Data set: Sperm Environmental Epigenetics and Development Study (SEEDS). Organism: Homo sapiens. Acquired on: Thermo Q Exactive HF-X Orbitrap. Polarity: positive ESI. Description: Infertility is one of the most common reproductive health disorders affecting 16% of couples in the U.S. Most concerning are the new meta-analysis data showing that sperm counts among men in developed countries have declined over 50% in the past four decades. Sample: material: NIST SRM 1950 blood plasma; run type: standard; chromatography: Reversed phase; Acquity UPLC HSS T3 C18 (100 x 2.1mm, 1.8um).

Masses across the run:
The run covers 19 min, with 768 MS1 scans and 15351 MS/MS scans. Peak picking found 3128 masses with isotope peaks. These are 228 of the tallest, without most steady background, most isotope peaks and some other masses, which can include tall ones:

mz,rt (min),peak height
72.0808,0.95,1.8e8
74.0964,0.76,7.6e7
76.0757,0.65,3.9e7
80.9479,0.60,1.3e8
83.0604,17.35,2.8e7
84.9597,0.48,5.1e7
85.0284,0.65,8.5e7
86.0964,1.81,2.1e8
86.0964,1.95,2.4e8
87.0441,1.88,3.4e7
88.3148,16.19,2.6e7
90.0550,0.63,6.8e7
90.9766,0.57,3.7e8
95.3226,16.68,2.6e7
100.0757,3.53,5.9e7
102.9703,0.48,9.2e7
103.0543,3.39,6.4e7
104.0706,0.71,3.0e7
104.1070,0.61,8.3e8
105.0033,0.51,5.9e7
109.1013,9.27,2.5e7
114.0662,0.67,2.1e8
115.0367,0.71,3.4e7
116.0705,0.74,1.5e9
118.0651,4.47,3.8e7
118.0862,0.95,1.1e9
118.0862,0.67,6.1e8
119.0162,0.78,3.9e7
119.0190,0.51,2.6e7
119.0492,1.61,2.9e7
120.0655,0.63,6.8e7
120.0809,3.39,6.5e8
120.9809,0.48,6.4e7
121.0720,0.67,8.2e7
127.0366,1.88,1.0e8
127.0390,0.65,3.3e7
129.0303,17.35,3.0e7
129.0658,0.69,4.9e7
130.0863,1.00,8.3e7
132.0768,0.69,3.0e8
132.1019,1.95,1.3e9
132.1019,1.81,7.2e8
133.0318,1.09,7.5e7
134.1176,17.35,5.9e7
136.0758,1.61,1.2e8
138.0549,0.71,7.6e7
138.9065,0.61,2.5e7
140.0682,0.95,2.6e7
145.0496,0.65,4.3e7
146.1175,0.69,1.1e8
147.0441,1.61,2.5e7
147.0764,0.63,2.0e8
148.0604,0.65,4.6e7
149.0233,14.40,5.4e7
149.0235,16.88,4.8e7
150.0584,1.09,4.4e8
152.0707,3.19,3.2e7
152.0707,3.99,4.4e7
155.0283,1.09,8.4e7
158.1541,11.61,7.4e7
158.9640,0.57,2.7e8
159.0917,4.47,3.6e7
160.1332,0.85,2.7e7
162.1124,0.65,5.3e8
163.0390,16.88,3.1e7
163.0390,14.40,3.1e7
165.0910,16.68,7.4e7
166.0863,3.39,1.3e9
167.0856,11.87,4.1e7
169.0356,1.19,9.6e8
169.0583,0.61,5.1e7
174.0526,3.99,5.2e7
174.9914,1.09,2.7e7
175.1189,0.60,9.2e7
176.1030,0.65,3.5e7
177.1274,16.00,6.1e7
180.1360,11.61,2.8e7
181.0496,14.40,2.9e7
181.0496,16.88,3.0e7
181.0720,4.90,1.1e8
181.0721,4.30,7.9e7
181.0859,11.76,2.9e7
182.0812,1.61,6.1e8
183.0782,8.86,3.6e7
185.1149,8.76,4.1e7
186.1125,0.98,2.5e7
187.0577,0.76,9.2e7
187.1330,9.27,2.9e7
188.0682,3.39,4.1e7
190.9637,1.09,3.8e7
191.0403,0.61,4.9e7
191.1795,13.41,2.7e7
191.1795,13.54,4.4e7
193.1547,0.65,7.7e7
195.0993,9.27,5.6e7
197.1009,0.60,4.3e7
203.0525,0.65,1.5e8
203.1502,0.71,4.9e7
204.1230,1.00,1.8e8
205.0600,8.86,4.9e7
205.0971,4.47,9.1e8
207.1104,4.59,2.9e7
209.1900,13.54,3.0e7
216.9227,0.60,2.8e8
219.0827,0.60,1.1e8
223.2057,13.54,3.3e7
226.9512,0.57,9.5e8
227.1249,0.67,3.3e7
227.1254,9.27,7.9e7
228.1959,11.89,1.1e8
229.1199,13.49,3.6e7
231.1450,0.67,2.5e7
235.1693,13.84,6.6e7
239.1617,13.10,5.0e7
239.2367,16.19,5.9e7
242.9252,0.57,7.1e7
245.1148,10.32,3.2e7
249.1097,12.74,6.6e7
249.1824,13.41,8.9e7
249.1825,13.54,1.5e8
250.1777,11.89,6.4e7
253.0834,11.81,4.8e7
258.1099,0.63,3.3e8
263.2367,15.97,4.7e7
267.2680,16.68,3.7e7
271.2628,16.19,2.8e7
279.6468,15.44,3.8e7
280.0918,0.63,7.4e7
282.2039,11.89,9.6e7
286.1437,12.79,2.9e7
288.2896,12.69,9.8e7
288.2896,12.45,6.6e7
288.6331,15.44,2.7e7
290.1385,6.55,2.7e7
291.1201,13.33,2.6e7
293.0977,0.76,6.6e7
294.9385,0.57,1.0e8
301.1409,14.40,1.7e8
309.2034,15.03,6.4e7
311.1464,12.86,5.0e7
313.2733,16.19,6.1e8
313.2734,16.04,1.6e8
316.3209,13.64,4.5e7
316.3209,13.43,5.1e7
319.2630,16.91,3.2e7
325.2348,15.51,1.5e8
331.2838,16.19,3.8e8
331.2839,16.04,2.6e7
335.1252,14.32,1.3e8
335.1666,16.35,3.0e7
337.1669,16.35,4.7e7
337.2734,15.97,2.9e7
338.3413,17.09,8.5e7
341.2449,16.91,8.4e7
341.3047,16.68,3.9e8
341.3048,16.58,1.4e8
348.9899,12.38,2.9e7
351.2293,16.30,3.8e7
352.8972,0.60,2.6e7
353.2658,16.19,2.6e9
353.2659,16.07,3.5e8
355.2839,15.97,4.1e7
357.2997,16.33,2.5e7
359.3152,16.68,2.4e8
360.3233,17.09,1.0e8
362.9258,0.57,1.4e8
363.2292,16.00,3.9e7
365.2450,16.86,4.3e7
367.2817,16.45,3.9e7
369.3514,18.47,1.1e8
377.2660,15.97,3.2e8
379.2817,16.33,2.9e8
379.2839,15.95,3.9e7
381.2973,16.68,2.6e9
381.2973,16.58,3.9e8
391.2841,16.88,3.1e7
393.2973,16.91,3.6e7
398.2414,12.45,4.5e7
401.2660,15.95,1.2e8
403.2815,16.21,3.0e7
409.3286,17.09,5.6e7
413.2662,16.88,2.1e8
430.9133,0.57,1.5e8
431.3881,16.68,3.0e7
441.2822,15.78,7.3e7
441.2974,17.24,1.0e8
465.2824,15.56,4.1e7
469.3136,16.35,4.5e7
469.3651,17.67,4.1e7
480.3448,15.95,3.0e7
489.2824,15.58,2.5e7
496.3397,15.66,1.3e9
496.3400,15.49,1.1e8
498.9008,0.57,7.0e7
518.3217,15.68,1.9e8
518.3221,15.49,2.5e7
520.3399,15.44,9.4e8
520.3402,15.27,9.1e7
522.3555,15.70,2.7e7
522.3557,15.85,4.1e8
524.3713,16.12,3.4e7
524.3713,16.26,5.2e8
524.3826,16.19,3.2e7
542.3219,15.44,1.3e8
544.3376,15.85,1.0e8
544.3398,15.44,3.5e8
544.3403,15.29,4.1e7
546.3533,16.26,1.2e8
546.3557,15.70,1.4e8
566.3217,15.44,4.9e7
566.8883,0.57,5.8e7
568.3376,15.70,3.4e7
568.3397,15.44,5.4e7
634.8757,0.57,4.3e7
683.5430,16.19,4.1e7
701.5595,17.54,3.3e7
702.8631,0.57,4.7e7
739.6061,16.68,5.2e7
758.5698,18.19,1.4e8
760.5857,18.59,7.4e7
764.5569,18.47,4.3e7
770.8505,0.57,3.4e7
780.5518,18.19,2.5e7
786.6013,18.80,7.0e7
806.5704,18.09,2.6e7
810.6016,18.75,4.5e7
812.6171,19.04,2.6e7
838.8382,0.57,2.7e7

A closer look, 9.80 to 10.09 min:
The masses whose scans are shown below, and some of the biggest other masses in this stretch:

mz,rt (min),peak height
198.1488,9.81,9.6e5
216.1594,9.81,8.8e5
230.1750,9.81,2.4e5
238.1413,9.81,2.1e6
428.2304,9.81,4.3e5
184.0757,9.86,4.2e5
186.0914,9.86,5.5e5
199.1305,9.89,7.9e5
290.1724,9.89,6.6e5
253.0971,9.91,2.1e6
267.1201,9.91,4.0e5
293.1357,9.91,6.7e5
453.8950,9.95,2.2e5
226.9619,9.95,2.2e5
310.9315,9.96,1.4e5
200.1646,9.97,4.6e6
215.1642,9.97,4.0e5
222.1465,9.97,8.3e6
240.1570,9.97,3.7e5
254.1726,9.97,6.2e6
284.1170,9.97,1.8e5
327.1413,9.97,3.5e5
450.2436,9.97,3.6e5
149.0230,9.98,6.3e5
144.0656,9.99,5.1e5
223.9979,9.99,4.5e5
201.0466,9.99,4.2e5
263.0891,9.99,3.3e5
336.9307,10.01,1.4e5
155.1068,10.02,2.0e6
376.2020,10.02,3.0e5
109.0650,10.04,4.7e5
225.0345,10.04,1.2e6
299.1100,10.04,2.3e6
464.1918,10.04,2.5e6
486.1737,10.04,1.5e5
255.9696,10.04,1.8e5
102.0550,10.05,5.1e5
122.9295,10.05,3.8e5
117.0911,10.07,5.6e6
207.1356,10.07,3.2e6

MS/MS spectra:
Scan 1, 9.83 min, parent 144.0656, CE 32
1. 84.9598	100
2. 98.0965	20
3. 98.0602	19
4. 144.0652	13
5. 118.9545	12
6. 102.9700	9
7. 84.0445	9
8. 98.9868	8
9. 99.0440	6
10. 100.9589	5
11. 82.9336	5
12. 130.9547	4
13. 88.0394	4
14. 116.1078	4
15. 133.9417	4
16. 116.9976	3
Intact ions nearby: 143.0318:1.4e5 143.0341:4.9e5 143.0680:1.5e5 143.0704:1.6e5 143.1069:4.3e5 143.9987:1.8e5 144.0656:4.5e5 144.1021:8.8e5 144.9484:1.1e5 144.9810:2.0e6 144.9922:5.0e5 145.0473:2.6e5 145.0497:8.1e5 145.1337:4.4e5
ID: Best ion formula, uncertain: C6H10NO3+. This spectrum alone may not be enough to confirm it. Some main peaks are unassigned, so the spectrum may be mixed. The spectrum may be mixed.

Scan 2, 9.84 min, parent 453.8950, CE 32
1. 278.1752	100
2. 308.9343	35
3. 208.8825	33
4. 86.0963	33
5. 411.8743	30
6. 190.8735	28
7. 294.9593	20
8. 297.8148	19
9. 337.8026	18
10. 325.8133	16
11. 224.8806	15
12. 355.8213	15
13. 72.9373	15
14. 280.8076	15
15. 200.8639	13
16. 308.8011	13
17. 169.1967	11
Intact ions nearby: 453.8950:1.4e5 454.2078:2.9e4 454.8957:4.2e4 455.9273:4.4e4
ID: Likely inorganic or metal-containing ion.

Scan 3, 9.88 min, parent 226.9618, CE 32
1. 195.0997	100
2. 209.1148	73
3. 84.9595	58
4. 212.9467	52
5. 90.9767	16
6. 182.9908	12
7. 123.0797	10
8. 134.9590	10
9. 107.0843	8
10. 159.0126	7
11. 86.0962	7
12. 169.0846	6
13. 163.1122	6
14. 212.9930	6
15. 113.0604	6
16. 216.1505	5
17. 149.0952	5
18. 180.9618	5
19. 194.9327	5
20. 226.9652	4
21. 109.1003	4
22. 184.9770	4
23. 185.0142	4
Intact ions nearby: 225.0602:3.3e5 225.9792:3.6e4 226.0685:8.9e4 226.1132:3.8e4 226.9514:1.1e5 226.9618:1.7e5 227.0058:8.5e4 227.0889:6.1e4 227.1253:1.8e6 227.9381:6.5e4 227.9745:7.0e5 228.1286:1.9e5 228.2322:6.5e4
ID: Formula: undetermined. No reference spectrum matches. The spectrum may be mixed.

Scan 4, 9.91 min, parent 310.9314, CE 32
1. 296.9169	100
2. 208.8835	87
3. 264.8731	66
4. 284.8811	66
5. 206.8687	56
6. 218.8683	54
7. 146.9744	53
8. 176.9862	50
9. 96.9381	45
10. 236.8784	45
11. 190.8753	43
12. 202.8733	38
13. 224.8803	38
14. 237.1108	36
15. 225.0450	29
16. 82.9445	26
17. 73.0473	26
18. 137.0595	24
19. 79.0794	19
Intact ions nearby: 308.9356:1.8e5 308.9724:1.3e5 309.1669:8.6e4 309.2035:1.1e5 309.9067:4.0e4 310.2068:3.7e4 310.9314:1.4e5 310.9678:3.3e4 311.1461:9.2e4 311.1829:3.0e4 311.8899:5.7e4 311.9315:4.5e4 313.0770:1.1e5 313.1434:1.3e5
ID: Likely inorganic or metal-containing ion. The spectrum may be mixed.

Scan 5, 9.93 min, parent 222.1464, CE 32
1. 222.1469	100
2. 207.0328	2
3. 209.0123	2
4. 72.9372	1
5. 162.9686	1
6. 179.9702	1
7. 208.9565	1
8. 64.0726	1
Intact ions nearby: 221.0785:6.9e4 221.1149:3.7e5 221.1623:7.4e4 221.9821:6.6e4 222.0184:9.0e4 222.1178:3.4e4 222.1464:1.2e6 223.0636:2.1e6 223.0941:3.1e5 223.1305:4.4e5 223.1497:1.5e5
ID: Likely siloxane background ion.

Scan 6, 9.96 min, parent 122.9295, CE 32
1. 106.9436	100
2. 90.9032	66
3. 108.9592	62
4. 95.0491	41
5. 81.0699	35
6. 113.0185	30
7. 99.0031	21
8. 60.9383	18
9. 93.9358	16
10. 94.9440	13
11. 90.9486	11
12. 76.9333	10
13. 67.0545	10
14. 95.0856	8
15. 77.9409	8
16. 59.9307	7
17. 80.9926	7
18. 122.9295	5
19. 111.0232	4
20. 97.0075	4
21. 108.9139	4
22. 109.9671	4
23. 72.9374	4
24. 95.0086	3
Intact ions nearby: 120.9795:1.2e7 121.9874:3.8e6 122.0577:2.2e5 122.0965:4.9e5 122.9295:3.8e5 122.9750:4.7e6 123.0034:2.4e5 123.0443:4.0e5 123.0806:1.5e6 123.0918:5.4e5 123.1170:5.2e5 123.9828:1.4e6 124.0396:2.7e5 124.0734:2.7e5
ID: Neutral losses: CH4O to 90.9032. Formula: undetermined. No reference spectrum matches. The spectrum may be mixed.

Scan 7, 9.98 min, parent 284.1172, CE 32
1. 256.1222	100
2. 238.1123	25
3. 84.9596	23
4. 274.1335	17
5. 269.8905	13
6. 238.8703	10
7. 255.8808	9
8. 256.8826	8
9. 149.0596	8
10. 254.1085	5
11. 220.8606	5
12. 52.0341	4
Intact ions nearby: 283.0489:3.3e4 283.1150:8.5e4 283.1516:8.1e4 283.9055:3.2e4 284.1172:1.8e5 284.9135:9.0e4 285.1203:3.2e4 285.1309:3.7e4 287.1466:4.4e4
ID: Likely calcium adduct ion: CaC12H22NO4+.

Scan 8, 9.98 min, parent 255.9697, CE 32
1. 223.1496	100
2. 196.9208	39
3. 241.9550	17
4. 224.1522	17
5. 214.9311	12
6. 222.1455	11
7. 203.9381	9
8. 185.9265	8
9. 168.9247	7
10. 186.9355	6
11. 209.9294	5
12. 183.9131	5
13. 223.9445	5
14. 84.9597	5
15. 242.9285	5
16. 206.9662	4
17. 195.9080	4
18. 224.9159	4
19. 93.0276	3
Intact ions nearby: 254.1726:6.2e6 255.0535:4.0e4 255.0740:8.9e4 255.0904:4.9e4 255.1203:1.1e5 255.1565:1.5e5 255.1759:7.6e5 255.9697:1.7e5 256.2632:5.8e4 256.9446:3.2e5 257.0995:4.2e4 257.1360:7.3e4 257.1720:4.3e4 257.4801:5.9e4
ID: Likely inorganic or metal-containing ion.

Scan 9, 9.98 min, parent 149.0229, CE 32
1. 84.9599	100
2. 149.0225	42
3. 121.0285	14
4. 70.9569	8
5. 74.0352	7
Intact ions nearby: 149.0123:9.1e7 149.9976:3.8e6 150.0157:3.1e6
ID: The ion is C8H5O3+. May be an in-source fragment. Some main peaks are unassigned, so the spectrum may be mixed. The spectrum may be mixed.

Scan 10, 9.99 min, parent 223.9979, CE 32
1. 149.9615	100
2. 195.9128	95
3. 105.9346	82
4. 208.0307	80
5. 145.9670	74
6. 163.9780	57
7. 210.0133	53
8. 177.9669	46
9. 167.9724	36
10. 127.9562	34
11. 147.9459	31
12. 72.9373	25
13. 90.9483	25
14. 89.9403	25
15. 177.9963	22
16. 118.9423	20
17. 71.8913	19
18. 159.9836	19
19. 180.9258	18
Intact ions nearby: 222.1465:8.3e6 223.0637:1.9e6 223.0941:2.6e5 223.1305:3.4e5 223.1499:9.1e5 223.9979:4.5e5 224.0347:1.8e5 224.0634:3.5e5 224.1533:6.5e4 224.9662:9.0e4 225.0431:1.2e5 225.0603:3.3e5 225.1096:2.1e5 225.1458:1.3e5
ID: Likely inorganic or metal-containing ion. The spectrum may be mixed.

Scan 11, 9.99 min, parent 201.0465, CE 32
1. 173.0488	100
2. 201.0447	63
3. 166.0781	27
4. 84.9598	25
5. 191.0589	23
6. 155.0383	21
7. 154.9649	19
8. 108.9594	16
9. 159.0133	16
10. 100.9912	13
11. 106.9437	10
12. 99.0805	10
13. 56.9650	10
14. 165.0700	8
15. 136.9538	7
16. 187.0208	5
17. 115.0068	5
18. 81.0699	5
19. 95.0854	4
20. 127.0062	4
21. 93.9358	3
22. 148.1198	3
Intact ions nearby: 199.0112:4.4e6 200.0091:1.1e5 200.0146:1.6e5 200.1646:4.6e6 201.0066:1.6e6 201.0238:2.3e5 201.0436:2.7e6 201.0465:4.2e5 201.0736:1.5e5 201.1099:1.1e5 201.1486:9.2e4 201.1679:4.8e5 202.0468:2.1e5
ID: Formula: undetermined. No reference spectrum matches. The spectrum may be mixed.

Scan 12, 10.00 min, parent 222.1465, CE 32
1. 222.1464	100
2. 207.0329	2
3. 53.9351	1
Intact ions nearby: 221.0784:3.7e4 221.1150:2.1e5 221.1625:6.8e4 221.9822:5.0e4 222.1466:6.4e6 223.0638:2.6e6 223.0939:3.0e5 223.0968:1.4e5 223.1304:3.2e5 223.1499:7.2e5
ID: Likely siloxane background ion. This scan alone may not settle the call.

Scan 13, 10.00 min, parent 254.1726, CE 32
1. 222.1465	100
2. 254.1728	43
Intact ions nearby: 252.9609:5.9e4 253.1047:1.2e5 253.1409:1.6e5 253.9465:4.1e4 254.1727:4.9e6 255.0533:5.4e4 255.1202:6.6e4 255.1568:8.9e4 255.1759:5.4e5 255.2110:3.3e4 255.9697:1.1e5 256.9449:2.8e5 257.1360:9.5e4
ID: Neutral losses: CH4O to 222.1465. Best ion formula, uncertain: C12H25NNaO3+. This scan alone may not settle the call.

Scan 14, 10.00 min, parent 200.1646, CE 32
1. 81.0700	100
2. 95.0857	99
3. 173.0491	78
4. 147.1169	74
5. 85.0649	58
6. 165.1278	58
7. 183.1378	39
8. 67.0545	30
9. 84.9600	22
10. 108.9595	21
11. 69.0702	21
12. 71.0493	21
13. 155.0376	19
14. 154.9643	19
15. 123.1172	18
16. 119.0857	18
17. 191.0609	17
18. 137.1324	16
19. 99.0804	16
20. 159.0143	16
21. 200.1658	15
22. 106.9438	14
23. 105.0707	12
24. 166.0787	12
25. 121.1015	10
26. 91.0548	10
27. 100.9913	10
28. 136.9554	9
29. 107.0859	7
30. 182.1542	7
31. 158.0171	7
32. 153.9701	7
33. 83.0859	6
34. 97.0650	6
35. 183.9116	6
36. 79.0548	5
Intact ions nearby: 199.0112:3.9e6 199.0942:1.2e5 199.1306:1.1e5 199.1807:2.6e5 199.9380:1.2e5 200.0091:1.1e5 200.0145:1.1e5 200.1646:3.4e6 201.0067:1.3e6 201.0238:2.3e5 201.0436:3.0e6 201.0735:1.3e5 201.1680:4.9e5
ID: Neutral losses: NH3 to 183.1378, H2O + NH3 to 165.1278. The ion is C11H22NO2+. This scan alone may not settle the call.

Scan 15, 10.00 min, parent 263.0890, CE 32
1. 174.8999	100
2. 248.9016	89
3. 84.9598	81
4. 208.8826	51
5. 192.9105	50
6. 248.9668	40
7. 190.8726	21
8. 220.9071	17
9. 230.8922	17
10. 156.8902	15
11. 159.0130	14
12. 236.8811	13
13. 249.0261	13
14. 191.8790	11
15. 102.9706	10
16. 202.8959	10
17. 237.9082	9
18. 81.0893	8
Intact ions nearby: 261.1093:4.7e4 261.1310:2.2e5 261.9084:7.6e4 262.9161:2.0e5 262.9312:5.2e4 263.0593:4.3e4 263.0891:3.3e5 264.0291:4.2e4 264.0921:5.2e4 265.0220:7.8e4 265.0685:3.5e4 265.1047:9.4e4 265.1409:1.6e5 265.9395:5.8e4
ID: Likely inorganic or metal-containing ion.

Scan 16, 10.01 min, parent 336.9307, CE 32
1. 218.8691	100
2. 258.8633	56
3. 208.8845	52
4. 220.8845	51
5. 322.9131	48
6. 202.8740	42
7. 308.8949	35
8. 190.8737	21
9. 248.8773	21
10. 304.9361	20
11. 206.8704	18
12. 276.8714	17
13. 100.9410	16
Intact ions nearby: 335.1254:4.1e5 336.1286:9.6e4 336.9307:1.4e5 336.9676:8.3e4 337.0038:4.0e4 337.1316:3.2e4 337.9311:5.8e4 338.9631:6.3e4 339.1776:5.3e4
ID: Likely inorganic or metal-containing ion. The spectrum may be mixed.

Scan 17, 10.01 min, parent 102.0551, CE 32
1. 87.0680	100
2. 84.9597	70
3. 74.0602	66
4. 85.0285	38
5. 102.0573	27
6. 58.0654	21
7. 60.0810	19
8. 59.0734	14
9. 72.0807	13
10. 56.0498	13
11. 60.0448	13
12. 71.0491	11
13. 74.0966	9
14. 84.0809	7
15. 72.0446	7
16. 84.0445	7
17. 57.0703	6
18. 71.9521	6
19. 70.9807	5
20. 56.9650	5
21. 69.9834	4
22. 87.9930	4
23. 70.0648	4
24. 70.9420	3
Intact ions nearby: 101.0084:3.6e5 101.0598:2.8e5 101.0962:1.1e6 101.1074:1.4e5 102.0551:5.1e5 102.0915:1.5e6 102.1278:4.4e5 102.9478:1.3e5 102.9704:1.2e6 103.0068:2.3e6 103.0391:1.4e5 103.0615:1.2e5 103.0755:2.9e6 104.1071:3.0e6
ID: Neutral losses: NH3 to 85.0285, CO to 74.0602. Likely formula C4H7NO2 ([M+H]+, ion C4H8NO2+). The spectrum may be mixed.

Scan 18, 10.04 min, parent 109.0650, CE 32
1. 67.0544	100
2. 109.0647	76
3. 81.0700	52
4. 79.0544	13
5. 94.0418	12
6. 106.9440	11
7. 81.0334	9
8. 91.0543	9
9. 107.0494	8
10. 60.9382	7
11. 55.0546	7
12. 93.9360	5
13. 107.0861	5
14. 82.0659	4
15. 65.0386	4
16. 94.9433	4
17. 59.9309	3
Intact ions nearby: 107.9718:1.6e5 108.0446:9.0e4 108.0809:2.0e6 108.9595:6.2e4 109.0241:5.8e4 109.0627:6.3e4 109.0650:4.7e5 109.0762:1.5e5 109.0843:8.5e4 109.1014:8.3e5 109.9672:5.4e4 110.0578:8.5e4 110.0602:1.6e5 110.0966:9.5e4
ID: Likely formula C7H8O ([M+H]+, ion C7H9O+).

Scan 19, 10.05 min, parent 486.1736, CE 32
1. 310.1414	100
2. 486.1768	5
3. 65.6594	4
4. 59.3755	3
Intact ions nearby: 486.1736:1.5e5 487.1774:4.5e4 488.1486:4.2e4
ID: Neutral losses: C6H8O6 to 310.1414. Likely formula C23H29NO9 ([M+Na]+, ion C23H29NNaO9+). This ion alone may not settle the call.

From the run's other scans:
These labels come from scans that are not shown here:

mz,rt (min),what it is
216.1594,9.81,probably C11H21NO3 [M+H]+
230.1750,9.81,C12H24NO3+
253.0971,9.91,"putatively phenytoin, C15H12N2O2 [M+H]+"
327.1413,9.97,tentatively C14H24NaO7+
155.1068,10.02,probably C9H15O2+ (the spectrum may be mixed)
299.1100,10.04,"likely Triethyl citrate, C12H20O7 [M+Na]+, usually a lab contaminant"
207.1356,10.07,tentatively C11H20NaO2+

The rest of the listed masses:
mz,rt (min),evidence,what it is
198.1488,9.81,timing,probably [M+H-H2O]+ of the molecule that gives 216.1594 (C11H21NO3)
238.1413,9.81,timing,probably [M+Na]+ of the molecule that gives 216.1594 (C11H21NO3)
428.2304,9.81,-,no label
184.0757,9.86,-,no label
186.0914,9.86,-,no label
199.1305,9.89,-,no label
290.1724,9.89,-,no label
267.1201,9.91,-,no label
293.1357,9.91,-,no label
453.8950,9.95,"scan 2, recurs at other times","probably an inorganic or metal-containing ion (perhaps background, or a peak's tail)"
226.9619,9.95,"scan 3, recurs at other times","no label (perhaps background, or a peak's tail)"
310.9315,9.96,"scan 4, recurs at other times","probably an inorganic or metal-containing ion (perhaps background, or a peak's tail)"
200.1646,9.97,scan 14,probably C11H22NO2+
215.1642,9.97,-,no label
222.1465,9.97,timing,probably an in-source fragment of the molecule that gives 254.1726 (tentatively C12H25NNaO3+)
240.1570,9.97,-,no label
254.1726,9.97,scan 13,tentatively C12H25NNaO3+
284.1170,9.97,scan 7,probably a calcium adduct ion
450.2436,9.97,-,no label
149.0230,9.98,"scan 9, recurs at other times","probably C8H5O3+ (the spectrum may be mixed) (perhaps background, or a peak's tail)"
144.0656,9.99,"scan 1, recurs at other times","tentatively C6H10NO3+ (the spectrum may be mixed) (perhaps background, or a peak's tail)"
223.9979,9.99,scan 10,probably an inorganic or metal-containing ion
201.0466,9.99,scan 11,no label
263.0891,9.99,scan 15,probably an inorganic or metal-containing ion
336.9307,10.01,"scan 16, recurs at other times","probably an inorganic or metal-containing ion (perhaps background, or a peak's tail)"
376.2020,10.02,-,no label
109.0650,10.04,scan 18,probably C7H8O [M+H]+
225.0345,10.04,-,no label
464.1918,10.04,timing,probably [M+H]+ of the molecule that gives 486.1737 (C23H29NO9)
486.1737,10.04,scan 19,probably C23H29NO9 [M+Na]+
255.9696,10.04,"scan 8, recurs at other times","probably an inorganic or metal-containing ion (perhaps background, or a peak's tail)"
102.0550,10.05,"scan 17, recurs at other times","probably C4H7NO2 [M+H]+ (the spectrum may be mixed) (perhaps background, or a peak's tail)"
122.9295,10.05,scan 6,no label
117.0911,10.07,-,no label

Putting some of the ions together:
- At 9.81 min, 3 masses probably come from one molecule, C11H21NO3: 216.1594 [M+H]+, 238.1413 [M+Na]+ and 198.1488 [M+H-H2O]+.
- At 10.04 min, 2 masses probably come from one molecule, C23H29NO9: 486.1737 [M+Na]+ and 464.1918 [M+H]+.